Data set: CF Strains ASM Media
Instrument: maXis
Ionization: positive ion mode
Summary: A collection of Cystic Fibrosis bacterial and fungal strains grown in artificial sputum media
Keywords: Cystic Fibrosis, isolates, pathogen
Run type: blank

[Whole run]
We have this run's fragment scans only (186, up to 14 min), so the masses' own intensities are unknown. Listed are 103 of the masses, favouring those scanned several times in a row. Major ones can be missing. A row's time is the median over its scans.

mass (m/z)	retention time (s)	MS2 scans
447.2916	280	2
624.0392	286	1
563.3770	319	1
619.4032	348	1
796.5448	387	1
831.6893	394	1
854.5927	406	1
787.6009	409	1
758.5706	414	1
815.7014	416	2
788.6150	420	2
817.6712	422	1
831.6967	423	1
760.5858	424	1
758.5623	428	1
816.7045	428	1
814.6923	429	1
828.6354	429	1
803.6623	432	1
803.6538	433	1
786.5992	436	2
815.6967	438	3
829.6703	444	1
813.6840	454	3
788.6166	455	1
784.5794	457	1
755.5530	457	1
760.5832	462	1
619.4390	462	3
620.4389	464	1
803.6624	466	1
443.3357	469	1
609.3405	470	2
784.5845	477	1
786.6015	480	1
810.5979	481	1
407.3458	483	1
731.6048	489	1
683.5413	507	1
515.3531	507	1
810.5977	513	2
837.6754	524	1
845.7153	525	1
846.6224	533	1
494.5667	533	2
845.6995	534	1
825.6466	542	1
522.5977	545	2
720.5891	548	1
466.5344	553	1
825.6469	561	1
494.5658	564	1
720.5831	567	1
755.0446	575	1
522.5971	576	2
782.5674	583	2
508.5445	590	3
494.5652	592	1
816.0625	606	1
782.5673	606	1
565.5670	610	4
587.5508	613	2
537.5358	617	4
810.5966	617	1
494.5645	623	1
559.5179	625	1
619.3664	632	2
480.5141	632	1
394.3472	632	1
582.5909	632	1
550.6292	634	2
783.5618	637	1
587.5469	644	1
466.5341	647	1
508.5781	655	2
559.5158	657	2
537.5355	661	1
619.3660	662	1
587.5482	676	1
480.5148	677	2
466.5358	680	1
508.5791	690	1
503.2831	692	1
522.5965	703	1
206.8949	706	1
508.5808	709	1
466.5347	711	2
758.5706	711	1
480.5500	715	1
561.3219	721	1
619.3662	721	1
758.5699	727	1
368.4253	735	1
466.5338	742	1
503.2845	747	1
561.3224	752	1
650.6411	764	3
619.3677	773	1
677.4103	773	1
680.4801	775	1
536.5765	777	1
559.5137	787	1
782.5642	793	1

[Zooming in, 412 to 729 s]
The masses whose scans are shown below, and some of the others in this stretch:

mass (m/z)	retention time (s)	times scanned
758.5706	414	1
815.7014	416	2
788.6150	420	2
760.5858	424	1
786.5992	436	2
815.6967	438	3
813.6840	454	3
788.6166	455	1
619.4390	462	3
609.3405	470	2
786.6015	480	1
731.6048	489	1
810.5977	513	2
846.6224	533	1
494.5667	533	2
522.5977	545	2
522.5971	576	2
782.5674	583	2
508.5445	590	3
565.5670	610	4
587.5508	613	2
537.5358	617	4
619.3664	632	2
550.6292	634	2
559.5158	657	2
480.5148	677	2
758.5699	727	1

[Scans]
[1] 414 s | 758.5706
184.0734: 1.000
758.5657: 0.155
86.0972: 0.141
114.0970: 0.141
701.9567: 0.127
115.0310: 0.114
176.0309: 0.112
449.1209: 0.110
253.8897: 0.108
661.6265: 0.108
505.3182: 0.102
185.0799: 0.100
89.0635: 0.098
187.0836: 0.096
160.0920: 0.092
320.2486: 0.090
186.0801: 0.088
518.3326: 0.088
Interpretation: PC 34:2, C42H80NO8P, [M+H]+; phosphatidylcholine by its class-specific fragments.
Annotated peaks:
- 758.5657: precursor
- 185.0799: C9H13O4+
- 184.0734: C5H15NO4P+
- 176.0309: C2H11NO6P+
- 86.0972: C5H12N+

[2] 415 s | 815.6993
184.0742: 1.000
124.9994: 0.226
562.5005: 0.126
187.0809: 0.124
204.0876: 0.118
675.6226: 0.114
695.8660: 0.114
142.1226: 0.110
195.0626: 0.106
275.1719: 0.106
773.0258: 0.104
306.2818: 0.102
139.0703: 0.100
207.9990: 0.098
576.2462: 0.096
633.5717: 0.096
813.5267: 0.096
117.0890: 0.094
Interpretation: [M+H]+ of SM 42:1;O2, C47H95N2O6P (rule-based lipid annotation).
Annotated peaks:
- 633.5717: C36H78N2O4P+ loss of C11H18O2
- 306.2818: C20H36NO+
- 207.9990: C5H7NO6P+
- 142.1226: C8H16NO+

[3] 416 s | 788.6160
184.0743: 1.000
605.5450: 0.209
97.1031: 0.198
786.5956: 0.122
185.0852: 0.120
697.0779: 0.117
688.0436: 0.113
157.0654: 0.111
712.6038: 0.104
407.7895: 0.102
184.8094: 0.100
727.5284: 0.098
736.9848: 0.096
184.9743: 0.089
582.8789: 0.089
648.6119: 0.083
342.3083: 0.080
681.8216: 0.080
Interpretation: Lipid: PC 36:1 (C44H86NO8P, [M+H]+). Sum composition; the individual chains are not resolved.
Annotated peaks:
- 157.0654: C11H9O+

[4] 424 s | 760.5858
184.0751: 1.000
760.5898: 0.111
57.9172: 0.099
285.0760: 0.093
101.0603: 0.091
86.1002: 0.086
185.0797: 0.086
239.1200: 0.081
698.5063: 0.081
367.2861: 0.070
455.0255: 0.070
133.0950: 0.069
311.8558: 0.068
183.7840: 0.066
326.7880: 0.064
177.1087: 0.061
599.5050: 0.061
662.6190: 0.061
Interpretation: Level 3: PC 34:1 | C42H82NO8P | [M+H]+.
Annotated peaks:
- 760.5898: precursor
- 698.5063: C39H73NO7P+
- 599.5050: C39H67O4+
- 367.2861: C22H39O4+
- 184.0751: C12H10NO+
- 101.0603: C5H9O2+

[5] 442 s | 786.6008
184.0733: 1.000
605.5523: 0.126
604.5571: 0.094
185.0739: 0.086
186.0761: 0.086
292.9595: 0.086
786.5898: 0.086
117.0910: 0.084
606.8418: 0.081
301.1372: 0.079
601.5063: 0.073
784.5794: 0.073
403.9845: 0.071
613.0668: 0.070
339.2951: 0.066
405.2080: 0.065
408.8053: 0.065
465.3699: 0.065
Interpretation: Ion formula probably C44H85NO8P+.
Annotated peaks:
- 605.5523: C39H73O4+ loss of C5H12NO4P
- 465.3699: C25H54O5P+
- 184.0733: C5H15NO4P+
- 117.0910: C6H13O2+

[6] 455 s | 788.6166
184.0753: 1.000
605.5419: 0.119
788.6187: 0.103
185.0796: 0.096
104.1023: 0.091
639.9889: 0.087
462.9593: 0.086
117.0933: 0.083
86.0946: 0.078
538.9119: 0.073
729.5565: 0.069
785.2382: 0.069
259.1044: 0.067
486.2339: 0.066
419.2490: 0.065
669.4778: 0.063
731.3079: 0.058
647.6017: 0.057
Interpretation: Ion formula C44H87NO8P+; adduct and structure open.
Annotated peaks:
- 788.6187: precursor
- 647.6017: C42H79O4+ loss of C2H8NO4P
- 184.0753: C12H10NO+

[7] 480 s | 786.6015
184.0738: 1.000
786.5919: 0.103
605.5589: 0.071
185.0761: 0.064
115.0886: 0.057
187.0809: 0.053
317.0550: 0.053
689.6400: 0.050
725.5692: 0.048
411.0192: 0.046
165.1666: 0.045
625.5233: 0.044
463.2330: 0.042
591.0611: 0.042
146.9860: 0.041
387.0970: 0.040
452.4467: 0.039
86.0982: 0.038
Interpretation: Ion formula C44H85NO8P+; adduct and structure open.
Annotated peaks:
- 786.5919: precursor
- 625.5233: C41H69O4+
- 605.5589: C36H78O4P+ loss of C8H7NO4
- 184.0738: C5H15NO4P+

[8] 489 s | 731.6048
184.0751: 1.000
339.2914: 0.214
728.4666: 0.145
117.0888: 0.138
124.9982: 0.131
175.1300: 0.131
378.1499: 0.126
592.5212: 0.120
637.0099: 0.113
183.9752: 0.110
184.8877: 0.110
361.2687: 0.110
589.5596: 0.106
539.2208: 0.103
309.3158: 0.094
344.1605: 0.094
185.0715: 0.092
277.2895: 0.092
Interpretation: Level 3: SM 36:1;O2 | C41H83N2O6P | [M+H]+. Sum composition; the individual chains are not resolved.
Annotated peaks:
- 344.1605: C16H27NO5P+
- 309.3158: C21H41O+
- 277.2895: C20H37+
- 184.0751: C12H10NO+
- 124.9982: C4HN2O3+

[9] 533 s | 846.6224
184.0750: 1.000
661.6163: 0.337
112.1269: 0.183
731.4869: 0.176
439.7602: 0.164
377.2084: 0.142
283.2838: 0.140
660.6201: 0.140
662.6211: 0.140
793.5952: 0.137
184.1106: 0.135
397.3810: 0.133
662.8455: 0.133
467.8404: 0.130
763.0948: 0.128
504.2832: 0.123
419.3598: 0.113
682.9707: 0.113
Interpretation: phosphatidylserine; PS 40:1; C46H88NO10P; [M+H]+.
Annotated peaks:
- 793.5952: C43H86O10P+ loss of C3H3N
- 731.4869: C39H72O10P+ loss of C7H17N
- 661.6163: C43H81O4+ loss of C3H8NO6P
- 397.3810: C29H49+

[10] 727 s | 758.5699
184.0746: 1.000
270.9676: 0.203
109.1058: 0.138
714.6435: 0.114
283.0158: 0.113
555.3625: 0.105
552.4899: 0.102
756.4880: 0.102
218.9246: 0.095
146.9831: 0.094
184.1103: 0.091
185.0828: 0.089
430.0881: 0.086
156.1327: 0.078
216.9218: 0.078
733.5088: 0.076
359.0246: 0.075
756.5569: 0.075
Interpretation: C42H81NO8P+; most likely C42H80NO8P as [M+H]+. No structure assigned. Class: Glycerophospholipids.
Annotated peaks:
- 184.1103: C6H19NO3P+
- 146.9831: C4H4O4P+

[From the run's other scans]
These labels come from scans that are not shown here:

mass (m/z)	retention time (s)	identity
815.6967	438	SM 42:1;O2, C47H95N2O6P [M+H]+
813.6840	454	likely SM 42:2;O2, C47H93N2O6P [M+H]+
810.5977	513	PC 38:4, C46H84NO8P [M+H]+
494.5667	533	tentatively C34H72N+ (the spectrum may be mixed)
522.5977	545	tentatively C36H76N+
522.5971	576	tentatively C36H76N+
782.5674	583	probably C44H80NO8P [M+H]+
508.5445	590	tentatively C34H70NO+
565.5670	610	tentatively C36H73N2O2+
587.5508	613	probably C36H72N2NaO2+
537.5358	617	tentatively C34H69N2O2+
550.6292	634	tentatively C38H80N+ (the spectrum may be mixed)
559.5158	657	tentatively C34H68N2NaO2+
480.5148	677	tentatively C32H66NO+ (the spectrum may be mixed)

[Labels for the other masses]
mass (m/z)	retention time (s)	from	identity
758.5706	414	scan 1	PC 34:2, C42H80NO8P [M+H]+
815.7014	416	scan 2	SM 42:1;O2, C47H95N2O6P [M+H]+
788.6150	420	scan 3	PC 36:1, C44H86NO8P [M+H]+
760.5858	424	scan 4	PC 34:1, C42H82NO8P [M+H]+
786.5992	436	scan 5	tentatively C44H85NO8P+
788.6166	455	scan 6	C44H87NO8P+
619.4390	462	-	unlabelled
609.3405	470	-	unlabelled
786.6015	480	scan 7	C44H85NO8P+
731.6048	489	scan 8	SM 36:1;O2, C41H83N2O6P [M+H]+
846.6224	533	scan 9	PS 40:1, C46H88NO10P [M+H]+
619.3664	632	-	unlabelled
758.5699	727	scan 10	probably C42H80NO8P [M+H]+